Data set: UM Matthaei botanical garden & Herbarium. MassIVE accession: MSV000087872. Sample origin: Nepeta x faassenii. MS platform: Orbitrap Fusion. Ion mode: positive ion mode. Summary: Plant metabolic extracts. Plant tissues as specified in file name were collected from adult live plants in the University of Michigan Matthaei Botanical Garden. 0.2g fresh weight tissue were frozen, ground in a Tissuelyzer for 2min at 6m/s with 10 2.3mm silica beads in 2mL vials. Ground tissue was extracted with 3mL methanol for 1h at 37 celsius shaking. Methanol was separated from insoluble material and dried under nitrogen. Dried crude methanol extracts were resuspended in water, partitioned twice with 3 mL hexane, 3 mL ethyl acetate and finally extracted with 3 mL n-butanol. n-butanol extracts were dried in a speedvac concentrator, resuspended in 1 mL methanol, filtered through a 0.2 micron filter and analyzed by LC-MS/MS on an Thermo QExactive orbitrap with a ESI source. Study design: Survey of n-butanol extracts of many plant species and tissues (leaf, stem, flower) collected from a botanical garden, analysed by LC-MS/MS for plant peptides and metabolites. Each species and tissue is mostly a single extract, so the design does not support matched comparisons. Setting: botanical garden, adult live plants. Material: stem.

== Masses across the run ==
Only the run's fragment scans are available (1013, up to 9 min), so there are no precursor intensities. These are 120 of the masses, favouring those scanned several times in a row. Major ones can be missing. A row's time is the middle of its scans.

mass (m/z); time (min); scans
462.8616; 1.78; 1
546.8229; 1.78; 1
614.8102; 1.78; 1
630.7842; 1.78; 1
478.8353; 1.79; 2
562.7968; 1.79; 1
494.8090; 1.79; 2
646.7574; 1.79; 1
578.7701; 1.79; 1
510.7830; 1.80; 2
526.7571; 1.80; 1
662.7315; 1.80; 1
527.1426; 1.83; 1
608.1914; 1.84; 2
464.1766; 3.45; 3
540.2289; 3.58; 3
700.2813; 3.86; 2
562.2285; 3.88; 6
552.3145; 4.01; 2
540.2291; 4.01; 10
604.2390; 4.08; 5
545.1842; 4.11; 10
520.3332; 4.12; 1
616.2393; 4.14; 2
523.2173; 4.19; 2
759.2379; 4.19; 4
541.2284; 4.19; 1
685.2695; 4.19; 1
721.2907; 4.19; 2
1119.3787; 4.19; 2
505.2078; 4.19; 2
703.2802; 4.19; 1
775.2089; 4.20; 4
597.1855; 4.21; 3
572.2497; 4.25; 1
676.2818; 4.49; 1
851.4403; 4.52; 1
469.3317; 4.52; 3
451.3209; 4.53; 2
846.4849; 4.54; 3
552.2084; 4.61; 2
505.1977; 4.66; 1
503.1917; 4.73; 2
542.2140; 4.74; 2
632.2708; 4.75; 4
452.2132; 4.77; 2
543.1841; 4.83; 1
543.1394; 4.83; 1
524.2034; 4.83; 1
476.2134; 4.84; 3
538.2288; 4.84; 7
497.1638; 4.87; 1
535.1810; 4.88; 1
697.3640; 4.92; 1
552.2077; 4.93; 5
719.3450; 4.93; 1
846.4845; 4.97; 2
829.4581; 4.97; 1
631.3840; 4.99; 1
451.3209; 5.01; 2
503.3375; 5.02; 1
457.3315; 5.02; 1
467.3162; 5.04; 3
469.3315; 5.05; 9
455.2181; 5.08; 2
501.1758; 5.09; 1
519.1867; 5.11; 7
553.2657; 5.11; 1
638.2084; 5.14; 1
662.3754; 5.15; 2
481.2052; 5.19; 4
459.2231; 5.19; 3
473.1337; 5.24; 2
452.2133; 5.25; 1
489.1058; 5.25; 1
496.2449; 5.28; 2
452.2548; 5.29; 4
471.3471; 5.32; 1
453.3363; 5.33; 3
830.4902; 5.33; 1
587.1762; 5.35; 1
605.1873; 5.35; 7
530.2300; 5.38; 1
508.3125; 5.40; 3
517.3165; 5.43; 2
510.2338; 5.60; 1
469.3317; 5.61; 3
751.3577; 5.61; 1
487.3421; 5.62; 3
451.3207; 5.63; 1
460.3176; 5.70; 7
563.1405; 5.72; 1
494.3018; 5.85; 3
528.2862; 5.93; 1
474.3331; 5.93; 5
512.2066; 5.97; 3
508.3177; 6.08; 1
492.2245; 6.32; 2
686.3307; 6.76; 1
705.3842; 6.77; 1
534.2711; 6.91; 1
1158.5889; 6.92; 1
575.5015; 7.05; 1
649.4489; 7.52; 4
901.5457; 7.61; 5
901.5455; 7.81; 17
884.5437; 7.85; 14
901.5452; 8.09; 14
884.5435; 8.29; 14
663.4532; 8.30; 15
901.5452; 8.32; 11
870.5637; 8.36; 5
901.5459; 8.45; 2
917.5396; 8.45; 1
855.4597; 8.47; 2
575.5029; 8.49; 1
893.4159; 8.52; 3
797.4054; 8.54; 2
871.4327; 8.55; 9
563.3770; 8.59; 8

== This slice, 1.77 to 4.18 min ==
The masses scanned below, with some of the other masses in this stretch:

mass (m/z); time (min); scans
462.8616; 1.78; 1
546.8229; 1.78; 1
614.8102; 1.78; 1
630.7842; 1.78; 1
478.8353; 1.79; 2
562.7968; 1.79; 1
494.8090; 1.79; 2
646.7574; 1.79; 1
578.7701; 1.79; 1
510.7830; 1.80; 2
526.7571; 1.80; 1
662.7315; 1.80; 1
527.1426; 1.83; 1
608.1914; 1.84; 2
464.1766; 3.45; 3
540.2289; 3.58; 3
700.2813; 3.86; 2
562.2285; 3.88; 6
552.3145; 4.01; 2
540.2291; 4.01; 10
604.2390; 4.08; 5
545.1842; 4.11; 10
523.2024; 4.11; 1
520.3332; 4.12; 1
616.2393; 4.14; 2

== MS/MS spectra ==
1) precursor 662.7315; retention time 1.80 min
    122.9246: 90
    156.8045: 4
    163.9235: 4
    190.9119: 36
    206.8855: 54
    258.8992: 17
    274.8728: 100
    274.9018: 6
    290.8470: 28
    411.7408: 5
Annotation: Likely inorganic or metal-containing ion. Estimated probability 0.80.

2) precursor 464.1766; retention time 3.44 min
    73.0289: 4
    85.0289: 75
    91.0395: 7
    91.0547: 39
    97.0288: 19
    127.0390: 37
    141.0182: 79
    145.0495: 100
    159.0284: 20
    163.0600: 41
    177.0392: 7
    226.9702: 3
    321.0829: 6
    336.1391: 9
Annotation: Likely formula C19H26O12 ([M+NH4]+, ion C19H30NO12+). Estimated probability 1.00.
Assigned peaks:
- 85.0289 = C4H5O2+
- 91.0395 = C3H7O3+
- 91.0547 = C7H7+
- 97.0288 = C5H5O2+
- 127.0390 = C6H7O3+
- 141.0182 = C6H5O4+
- 145.0495 = C6H9O4+
- 159.0284 = C6H7O5+
- 163.0600 = C6H11O5+
- 177.0392 = C6H9O6+
- 321.0829 = C12H17O10+ (loss of C7H13NO2)

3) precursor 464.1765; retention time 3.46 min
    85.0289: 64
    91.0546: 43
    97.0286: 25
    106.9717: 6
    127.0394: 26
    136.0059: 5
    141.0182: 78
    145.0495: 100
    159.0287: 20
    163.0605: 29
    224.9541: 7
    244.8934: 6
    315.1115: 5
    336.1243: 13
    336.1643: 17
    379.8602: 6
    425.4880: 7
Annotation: Likely formula C19H26O12 ([M+NH4]+, ion C19H30NO12+). Estimated probability 0.98.
Assigned peaks:
- 85.0289 = C4H5O2+
- 91.0546 = C7H7+
- 97.0286 = C5H5O2+
- 127.0394 = C6H7O3+
- 141.0182 = C6H5O4+
- 145.0495 = C6H9O4+
- 159.0287 = C6H7O5+
- 163.0605 = C6H11O5+
- 336.1643 = C14H26NO8+ (loss of C5H4O4)

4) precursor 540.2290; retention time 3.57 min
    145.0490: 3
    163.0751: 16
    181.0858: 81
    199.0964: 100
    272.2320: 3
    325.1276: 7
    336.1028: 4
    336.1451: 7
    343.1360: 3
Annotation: Likely formula C22H34O14 ([M+NH4]+, ion C22H38NO14+). Estimated probability 0.98.
Ranked candidates for C22H34O14 [M+NH4]+:
- CC1CCC2C(C(=O)OC3OC(CO)C(O)C(O)C3O)=COC(OC3OC(CO)C(O)C(O)C3O)C12: 0.17
- CC1CCC2C(C(=O)O)=COC(OC3OC(COC4OC(CO)C(O)C(O)C4O)C(O)C(O)C3O)C12: 0.11
- none of these: 0.72
Assigned peaks:
- 163.0751 = C10H11O2+
- 181.0858 = C10H13O3+
- 199.0964 = C10H15O4+

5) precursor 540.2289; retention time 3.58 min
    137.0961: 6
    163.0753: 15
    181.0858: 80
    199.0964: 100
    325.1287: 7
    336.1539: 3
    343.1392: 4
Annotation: Likely formula C22H34O14 ([M+NH4]+, ion C22H38NO14+). Estimated probability 0.99.
Ranked candidates for C22H34O14 [M+NH4]+:
- CC1CCC2C(C(=O)OC3OC(CO)C(O)C(O)C3O)=COC(OC3OC(CO)C(O)C(O)C3O)C12: 0.17
- CC1CCC2C(C(=O)O)=COC(OC3OC(COC4OC(CO)C(O)C(O)C4O)C(O)C(O)C3O)C12: 0.11
- none of these: 0.72
Assigned peaks:
- 137.0961 = C9H13O+
- 163.0753 = C10H11O2+
- 181.0858 = C10H13O3+
- 199.0964 = C10H15O4+

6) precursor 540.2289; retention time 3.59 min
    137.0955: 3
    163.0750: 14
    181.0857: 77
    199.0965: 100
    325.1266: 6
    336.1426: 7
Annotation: Likely formula C22H34O14 ([M+NH4]+, ion C22H38NO14+). Estimated probability 0.99.
Ranked candidates for C22H34O14 [M+NH4]+:
- CC1CCC2C(C(=O)OC3OC(CO)C(O)C(O)C3O)=COC(OC3OC(CO)C(O)C(O)C3O)C12: 0.17
- CC1CCC2C(C(=O)O)=COC(OC3OC(COC4OC(CO)C(O)C(O)C4O)C(O)C(O)C3O)C12: 0.11
- none of these: 0.72
Assigned peaks:
- 163.0750 = C10H11O2+
- 181.0857 = C10H13O3+
- 199.0965 = C10H15O4+

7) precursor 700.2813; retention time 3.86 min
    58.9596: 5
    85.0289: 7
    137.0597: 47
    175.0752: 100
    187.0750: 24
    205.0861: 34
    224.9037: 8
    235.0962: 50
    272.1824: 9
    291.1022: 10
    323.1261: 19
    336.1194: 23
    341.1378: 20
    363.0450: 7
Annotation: Tentative: Pinoresinol diglucoside (C32H42O16, [M+NH4]+), COc1cc(C2OCC3C(c4ccc(OC5OC(CO)C(O)C(O)C5O)c(OC)c4)OCC23)ccc1OC1OC(CO)C(O)C(O)C1O, or a close isomer.
Assigned peaks:
- 85.0289 = C4H5O2+
- 137.0597 = C8H9O2+
- 175.0752 = C11H11O2+
- 187.0750 = C12H11O2+
- 205.0861 = C12H13O3+
- 235.0962 = C13H15O4+
- 341.1378 = C20H21O5+

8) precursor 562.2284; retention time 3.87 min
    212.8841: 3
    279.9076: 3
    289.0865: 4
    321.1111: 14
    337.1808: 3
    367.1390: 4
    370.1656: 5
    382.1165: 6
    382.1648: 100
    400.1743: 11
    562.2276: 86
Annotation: Composition C28H36NO11+; not identified further. Estimated probability 0.98.
Assigned peaks:
- 289.0865 = C19H13O3+
- 321.1111 = C20H17O4+
- 367.1390 = C18H23O8+ (loss of C10H13NO3)
- 370.1656 = C21H24NO5+ (loss of C7H12O6)
- 382.1648 = C22H24NO5+ (loss of C6H12O6)
- 400.1743 = C22H26NO6+ (loss of C6H10O5)
- 562.2276 = precursor

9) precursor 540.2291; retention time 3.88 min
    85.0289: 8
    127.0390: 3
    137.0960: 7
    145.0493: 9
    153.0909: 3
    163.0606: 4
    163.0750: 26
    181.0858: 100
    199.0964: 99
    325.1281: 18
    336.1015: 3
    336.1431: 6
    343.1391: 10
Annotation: Likely formula C22H34O14 ([M+NH4]+, ion C22H38NO14+). Estimated probability 0.98.
Ranked candidates for C22H34O14 [M+NH4]+:
- CC1CCC2C(C(=O)OC3OC(CO)C(O)C(O)C3O)=COC(OC3OC(CO)C(O)C(O)C3O)C12: 0.17
- CC1CCC2C(C(=O)O)=COC(OC3OC(COC4OC(CO)C(O)C(O)C4O)C(O)C(O)C3O)C12: 0.11
- none of these: 0.72
Assigned peaks:
- 85.0289 = C4H5O2+
- 137.0960 = C9H13O+
- 145.0493 = C6H9O4+
- 163.0606 = C6H11O5+
- 163.0750 = C10H11O2+
- 181.0858 = C10H13O3+
- 199.0964 = C10H15O4+
- 343.1391 = C16H23O8+ (loss of C6H15NO6)

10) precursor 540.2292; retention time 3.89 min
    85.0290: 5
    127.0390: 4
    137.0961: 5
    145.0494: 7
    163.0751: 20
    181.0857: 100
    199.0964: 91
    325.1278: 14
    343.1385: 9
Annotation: Likely formula C22H34O14 ([M+NH4]+, ion C22H38NO14+). Estimated probability 0.99.
Ranked candidates for C22H34O14 [M+NH4]+:
- CC1CCC2C(C(=O)OC3OC(CO)C(O)C(O)C3O)=COC(OC3OC(CO)C(O)C(O)C3O)C12: 0.17
- CC1CCC2C(C(=O)O)=COC(OC3OC(COC4OC(CO)C(O)C(O)C4O)C(O)C(O)C3O)C12: 0.11
- none of these: 0.72
Assigned peaks:
- 85.0290 = C4H5O2+
- 127.0390 = C6H7O3+
- 137.0961 = C9H13O+
- 145.0494 = C6H9O4+
- 163.0751 = C10H11O2+
- 181.0857 = C10H13O3+
- 199.0964 = C10H15O4+
- 343.1385 = C16H23O8+ (loss of C6H15NO6)

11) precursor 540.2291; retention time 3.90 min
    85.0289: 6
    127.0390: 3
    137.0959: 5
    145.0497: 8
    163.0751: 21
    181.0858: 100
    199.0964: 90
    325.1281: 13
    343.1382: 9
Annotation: Likely formula C22H34O14 ([M+NH4]+, ion C22H38NO14+). Estimated probability 0.99. Class: Prenol lipids.
Ranked candidates for C22H34O14 [M+NH4]+:
- CC1CCC2C(C(=O)OC3OC(CO)C(O)C(O)C3O)=COC(OC3OC(CO)C(O)C(O)C3O)C12: 0.17
- CC1CCC2C(C(=O)O)=COC(OC3OC(COC4OC(CO)C(O)C(O)C4O)C(O)C(O)C3O)C12: 0.11
- none of these: 0.72
Assigned peaks:
- 85.0289 = C4H5O2+
- 137.0959 = C9H13O+
- 145.0497 = C6H9O4+
- 163.0751 = C10H11O2+
- 181.0858 = C10H13O3+
- 199.0964 = C10H15O4+
- 343.1382 = C16H23O8+ (loss of C6H15NO6)

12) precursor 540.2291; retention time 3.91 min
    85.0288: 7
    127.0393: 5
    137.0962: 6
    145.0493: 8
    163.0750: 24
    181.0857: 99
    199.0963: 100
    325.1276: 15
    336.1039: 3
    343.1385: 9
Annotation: Likely formula C22H34O14 ([M+NH4]+, ion C22H38NO14+). Estimated probability 0.99.
Ranked candidates for C22H34O14 [M+NH4]+:
- CC1CCC2C(C(=O)OC3OC(CO)C(O)C(O)C3O)=COC(OC3OC(CO)C(O)C(O)C3O)C12: 0.17
- CC1CCC2C(C(=O)O)=COC(OC3OC(COC4OC(CO)C(O)C(O)C4O)C(O)C(O)C3O)C12: 0.11
- none of these: 0.72
Assigned peaks:
- 85.0288 = C4H5O2+
- 127.0393 = C6H7O3+
- 137.0962 = C9H13O+
- 145.0493 = C6H9O4+
- 163.0750 = C10H11O2+
- 181.0857 = C10H13O3+
- 199.0963 = C10H15O4+
- 343.1385 = C16H23O8+ (loss of C6H15NO6)

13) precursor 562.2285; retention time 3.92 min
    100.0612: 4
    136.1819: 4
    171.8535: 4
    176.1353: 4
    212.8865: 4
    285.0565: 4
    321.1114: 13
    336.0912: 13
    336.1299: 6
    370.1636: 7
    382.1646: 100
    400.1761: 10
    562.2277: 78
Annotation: Composition C28H36NO11+; not identified further. Estimated probability 0.98.
Assigned peaks:
- 321.1114 = C20H17O4+
- 336.0912 = C12H18NO10+
- 336.1299 = C13H22NO9+
- 370.1636 = C21H24NO5+ (loss of C7H12O6)
- 382.1646 = C22H24NO5+ (loss of C6H12O6)
- 400.1761 = C22H26NO6+ (loss of C6H10O5)
- 562.2277 = precursor

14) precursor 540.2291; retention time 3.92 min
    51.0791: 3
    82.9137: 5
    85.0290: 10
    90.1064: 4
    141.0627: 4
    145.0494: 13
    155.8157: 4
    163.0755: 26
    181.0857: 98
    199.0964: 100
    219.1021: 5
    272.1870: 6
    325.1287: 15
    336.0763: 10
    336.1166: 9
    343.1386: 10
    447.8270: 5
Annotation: Likely formula C22H34O14 ([M+NH4]+, ion C22H38NO14+). Estimated probability 0.97.
Ranked candidates for C22H34O14 [M+NH4]+:
- CC1CCC2C(C(=O)OC3OC(CO)C(O)C(O)C3O)=COC(OC3OC(CO)C(O)C(O)C3O)C12: 0.17
- CC1CCC2C(C(=O)O)=COC(OC3OC(COC4OC(CO)C(O)C(O)C4O)C(O)C(O)C3O)C12: 0.11
- none of these: 0.72
Assigned peaks:
- 85.0290 = C4H5O2+
- 145.0494 = C6H9O4+
- 163.0755 = C10H11O2+
- 181.0857 = C10H13O3+
- 199.0964 = C10H15O4+
- 219.1021 = C13H15O3+
- 272.1870 = C14H26NO4+
- 336.0763 = C8H18NO13+
- 343.1386 = C16H23O8+ (loss of C6H15NO6)

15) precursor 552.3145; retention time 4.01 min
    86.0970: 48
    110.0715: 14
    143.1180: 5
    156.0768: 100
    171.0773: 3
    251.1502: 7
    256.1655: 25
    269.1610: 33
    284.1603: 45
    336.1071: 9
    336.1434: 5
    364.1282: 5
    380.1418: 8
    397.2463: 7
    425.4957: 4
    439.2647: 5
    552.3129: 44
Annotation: Likely formula C25H41N7O7 ([M+H]+, ion C25H42N7O7+). Estimated probability 0.97.
Assigned peaks:
- 86.0970 = C5H12N+
- 110.0715 = C5H8N3+
- 143.1180 = C7H15N2O+
- 156.0768 = C6H10N3O2+
- 256.1655 = C12H22N3O3+
- 284.1603 = C13H22N3O4+
- 439.2647 = C20H35N6O5+ (loss of C5H7NO2)
- 552.3129 = precursor

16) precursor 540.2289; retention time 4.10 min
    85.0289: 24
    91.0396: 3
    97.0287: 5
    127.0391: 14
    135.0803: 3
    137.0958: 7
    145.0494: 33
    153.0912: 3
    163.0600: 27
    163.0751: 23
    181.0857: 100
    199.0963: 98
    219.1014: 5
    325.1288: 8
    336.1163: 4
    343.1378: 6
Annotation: Likely formula C22H34O14 ([M+NH4]+, ion C22H38NO14+). Estimated probability 0.96. Class: Prenol lipids.
Ranked candidates for C22H34O14 [M+NH4]+:
- CC1CCC2C(C(=O)OC3OC(CO)C(O)C(O)C3O)=COC(OC3OC(CO)C(O)C(O)C3O)C12: 0.16
- CC1CCC2C(C(=O)O)=COC(OC3OC(COC4OC(CO)C(O)C(O)C4O)C(O)C(O)C3O)C12: 0.11
- none of these: 0.73
Assigned peaks:
- 85.0289 = C4H5O2+
- 97.0287 = C5H5O2+
- 127.0391 = C6H7O3+
- 137.0958 = C9H13O+
- 145.0494 = C6H9O4+
- 163.0600 = C6H11O5+
- 163.0751 = C10H11O2+
- 181.0857 = C10H13O3+
- 199.0963 = C10H15O4+
- 219.1014 = C13H15O3+
- 343.1378 = C16H23O8+ (loss of C6H15NO6)

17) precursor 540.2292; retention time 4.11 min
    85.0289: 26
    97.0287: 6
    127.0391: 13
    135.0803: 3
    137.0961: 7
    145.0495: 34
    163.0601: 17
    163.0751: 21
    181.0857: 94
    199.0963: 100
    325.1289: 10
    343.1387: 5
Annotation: Likely formula C22H34O14 ([M+NH4]+, ion C22H38NO14+). Estimated probability 0.96. Class: Prenol lipids.
Ranked candidates for C22H34O14 [M+NH4]+:
- CC1CCC2C(C(=O)OC3OC(CO)C(O)C(O)C3O)=COC(OC3OC(CO)C(O)C(O)C3O)C12: 0.16
- CC1CCC2C(C(=O)O)=COC(OC3OC(COC4OC(CO)C(O)C(O)C4O)C(O)C(O)C3O)C12: 0.11
- none of these: 0.73
Assigned peaks:
- 85.0289 = C4H5O2+
- 97.0287 = C5H5O2+
- 127.0391 = C6H7O3+
- 137.0961 = C9H13O+
- 145.0495 = C6H9O4+
- 163.0601 = C6H11O5+
- 163.0751 = C10H11O2+
- 181.0857 = C10H13O3+
- 199.0963 = C10H15O4+
- 343.1387 = C16H23O8+ (loss of C6H15NO6)

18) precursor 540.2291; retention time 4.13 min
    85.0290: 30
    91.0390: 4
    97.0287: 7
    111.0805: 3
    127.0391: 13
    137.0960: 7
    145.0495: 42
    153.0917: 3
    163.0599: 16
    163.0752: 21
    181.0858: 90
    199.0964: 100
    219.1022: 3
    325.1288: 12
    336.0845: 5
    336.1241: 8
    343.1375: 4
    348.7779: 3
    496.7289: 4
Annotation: Likely formula C22H34O14 ([M+NH4]+, ion C22H38NO14+). Estimated probability 0.95.
Ranked candidates for C22H34O14 [M+NH4]+:
- CC1CCC2C(C(=O)OC3OC(CO)C(O)C(O)C3O)=COC(OC3OC(CO)C(O)C(O)C3O)C12: 0.16
- CC1CCC2C(C(=O)O)=COC(OC3OC(COC4OC(CO)C(O)C(O)C4O)C(O)C(O)C3O)C12: 0.11
- none of these: 0.73
Assigned peaks:
- 85.0290 = C4H5O2+
- 91.0390 = C3H7O3+
- 97.0287 = C5H5O2+
- 127.0391 = C6H7O3+
- 137.0960 = C9H13O+
- 145.0495 = C6H9O4+
- 163.0599 = C6H11O5+
- 163.0752 = C10H11O2+
- 181.0858 = C10H13O3+
- 199.0964 = C10H15O4+
- 343.1375 = C16H23O8+ (loss of C6H15NO6)

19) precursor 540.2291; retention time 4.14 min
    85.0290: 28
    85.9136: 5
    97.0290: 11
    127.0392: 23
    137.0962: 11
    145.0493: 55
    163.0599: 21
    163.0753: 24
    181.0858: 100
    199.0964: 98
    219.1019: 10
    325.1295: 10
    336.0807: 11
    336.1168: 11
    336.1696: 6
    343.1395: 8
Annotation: Likely formula C22H34O14 ([M+NH4]+, ion C22H38NO14+). Estimated probability 0.95.
Ranked candidates for C22H34O14 [M+NH4]+:
- CC1CCC2C(C(=O)OC3OC(CO)C(O)C(O)C3O)=COC(OC3OC(CO)C(O)C(O)C3O)C12: 0.16
- CC1CCC2C(C(=O)O)=COC(OC3OC(COC4OC(CO)C(O)C(O)C4O)C(O)C(O)C3O)C12: 0.11
- none of these: 0.73
Assigned peaks:
- 85.0290 = C4H5O2+
- 97.0290 = C5H5O2+
- 127.0392 = C6H7O3+
- 137.0962 = C9H13O+
- 145.0493 = C6H9O4+
- 163.0599 = C6H11O5+
- 163.0753 = C10H11O2+
- 181.0858 = C10H13O3+
- 199.0964 = C10H15O4+
- 219.1019 = C13H15O3+
- 343.1395 = C16H23O8+ (loss of C6H15NO6)

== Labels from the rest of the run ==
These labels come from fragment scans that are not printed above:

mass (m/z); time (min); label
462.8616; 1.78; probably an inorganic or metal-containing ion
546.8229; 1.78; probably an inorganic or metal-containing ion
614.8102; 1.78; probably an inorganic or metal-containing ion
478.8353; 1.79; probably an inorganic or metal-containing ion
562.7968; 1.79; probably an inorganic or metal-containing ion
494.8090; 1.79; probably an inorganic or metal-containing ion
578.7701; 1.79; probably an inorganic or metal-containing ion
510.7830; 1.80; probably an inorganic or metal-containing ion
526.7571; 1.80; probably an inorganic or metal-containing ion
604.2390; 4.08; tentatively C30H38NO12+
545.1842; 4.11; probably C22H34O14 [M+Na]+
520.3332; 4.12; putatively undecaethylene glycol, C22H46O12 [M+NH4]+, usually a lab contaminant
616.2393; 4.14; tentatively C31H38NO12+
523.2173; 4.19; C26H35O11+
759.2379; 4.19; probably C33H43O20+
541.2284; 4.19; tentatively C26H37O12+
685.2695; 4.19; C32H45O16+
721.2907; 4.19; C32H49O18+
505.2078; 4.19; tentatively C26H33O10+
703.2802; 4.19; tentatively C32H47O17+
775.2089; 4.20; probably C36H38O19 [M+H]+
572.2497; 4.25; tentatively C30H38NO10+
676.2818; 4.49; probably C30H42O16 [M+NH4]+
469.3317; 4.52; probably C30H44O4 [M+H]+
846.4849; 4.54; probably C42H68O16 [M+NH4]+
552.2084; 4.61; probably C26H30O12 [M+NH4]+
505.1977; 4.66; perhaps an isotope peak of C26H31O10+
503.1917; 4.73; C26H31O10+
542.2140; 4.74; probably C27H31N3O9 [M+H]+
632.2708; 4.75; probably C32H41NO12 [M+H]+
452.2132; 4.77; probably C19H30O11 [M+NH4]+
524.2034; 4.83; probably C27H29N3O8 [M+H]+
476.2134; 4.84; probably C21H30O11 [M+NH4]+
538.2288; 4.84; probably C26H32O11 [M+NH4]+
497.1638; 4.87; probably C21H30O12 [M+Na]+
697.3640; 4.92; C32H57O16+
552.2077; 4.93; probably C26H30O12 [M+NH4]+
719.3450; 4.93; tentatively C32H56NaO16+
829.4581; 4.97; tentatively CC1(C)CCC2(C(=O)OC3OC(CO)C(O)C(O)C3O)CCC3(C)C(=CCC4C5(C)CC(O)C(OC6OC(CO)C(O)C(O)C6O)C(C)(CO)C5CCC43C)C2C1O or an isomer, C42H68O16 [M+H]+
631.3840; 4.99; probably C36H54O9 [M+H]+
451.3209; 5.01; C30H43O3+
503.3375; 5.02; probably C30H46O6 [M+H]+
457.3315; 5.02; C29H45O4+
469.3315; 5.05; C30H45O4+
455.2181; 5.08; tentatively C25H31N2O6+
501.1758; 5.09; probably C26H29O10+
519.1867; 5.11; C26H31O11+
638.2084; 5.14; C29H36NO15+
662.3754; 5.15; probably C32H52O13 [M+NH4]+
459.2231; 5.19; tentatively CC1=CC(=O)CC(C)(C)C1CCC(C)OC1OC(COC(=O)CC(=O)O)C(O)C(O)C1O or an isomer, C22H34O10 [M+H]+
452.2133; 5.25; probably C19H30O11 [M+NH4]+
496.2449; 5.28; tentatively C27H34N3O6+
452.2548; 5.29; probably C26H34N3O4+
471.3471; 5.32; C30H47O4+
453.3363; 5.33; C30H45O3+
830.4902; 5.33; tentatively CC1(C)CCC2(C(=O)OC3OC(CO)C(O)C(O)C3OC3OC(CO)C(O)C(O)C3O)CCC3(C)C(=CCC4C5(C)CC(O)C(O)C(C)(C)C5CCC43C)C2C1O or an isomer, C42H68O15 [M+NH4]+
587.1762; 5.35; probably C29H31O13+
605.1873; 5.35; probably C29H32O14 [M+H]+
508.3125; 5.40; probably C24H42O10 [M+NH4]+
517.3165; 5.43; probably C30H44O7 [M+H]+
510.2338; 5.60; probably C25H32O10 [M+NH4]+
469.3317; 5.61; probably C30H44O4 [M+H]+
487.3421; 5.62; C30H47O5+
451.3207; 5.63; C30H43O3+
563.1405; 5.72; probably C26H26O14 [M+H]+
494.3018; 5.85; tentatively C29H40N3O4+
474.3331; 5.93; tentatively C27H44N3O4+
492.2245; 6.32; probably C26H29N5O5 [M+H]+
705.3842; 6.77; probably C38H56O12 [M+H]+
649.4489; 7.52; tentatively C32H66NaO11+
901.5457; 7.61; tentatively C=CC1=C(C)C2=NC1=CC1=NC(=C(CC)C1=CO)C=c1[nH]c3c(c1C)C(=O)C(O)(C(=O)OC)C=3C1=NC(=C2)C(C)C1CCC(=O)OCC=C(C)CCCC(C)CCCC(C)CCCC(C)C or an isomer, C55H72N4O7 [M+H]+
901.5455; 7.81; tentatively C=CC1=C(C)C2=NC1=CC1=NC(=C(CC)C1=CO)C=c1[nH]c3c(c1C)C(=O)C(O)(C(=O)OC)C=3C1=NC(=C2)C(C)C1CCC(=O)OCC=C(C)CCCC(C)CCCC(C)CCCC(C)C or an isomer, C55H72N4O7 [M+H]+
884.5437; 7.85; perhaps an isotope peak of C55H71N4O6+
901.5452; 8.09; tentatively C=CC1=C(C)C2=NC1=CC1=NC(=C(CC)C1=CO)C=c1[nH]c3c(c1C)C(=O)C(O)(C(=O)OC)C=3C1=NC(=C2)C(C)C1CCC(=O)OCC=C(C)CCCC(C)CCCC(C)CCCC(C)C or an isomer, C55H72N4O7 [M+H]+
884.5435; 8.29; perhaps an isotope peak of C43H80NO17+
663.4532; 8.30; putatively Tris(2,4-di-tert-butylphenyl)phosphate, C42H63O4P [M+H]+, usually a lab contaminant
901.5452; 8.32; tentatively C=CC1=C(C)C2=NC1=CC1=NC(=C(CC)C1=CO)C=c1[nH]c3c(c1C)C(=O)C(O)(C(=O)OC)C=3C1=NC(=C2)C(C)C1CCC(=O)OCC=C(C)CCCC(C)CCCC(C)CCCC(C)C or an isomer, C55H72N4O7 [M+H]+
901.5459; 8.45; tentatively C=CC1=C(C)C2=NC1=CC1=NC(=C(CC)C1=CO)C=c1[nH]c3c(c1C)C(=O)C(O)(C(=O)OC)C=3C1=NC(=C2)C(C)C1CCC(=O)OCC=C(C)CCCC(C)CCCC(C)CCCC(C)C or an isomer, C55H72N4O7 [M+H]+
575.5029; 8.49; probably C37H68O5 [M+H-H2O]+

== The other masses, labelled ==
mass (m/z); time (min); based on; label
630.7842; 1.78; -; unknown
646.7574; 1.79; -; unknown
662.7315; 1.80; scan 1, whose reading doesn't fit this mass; unknown
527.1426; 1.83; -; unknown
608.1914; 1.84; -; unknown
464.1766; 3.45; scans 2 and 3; probably C19H26O12 [M+NH4]+
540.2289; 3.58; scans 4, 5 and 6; probably C22H34O14 [M+NH4]+
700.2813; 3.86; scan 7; tentatively Pinoresinol diglucoside or an isomer, C32H42O16 [M+NH4]+
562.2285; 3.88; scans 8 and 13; C28H36NO11+
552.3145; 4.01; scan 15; probably C25H41N7O7 [M+H]+
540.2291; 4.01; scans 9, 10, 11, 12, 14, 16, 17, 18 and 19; probably C22H34O14 [M+NH4]+
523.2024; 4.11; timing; probably [M+H]+ of the molecule that gives 545.1842 (C22H34O14)
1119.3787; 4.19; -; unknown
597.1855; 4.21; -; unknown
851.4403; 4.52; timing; probably [M+Na]+ of the molecule that gives 846.4849 (C42H68O16)
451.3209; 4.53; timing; probably [M+H-H2O]+ of the molecule that gives 469.3317 (C30H44O4)
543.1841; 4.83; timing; probably [M+Na]+ of the molecule that gives 538.2288 (C26H32O11)
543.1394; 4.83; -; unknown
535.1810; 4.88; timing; probably [M+H]+ of the molecule that gives 552.2077 (C26H30O12)
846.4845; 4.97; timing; probably [M+NH4]+ of the molecule that gives 829.4581 (C42H68O16)
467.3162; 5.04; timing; probably [M+H-2H2O]+ of the molecule that gives 503.3375 (C30H46O6)
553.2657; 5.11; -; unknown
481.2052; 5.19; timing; probably [M+Na]+ of the molecule that gives 459.2231 (C22H34O10)
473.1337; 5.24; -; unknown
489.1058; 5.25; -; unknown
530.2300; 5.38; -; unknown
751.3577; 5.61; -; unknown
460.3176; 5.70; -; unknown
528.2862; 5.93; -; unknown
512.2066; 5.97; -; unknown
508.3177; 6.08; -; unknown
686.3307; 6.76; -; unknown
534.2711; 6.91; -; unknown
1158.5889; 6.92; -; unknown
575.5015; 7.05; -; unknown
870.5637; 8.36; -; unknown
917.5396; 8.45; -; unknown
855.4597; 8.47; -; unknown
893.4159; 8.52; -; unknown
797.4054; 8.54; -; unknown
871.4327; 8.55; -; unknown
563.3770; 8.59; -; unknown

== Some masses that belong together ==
- At 4.11 min, 2 masses probably come from one molecule, C22H34O14: 545.1842 [M+Na]+ and 523.2024 [M+H]+.
- At 4.52 min, 2 masses probably come from one molecule, C30H44O4: 469.3317 [M+H]+ and 451.3209 [M+H-H2O]+.
- At 4.54 min, 2 masses probably come from one molecule, C42H68O16: 846.4849 [M+NH4]+ and 851.4403 [M+Na]+.
- At 4.84 min, 2 masses probably come from one molecule, C26H32O11: 538.2288 [M+NH4]+ and 543.1841 [M+Na]+.
- At 4.93 min, 2 masses probably come from one molecule, C26H30O12: 552.2077 [M+NH4]+ and 535.1810 [M+H]+.
- At 4.97 min, 2 masses probably come from one molecule, tentatively CC1(C)CCC2(C(=O)OC3OC(CO)C(O)C(O)C3O)CCC3(C)C(=CCC4C5(C)CC(O)C(OC6OC(CO)C(O)C(O)C6O)C(C)(CO)C5CCC43C)C2C1O or an isomer (C42H68O16): 829.4581 [M+H]+ and 846.4845 [M+NH4]+.
- At 5.02 min, 2 masses probably come from one molecule, C30H46O6: 503.3375 [M+H]+ and 467.3162 [M+H-2H2O]+.
- At 5.19 min, 2 masses probably come from one molecule, tentatively CC1=CC(=O)CC(C)(C)C1CCC(C)OC1OC(COC(=O)CC(=O)O)C(O)C(O)C1O or an isomer (C22H34O10): 459.2231 [M+H]+ and 481.2052 [M+Na]+.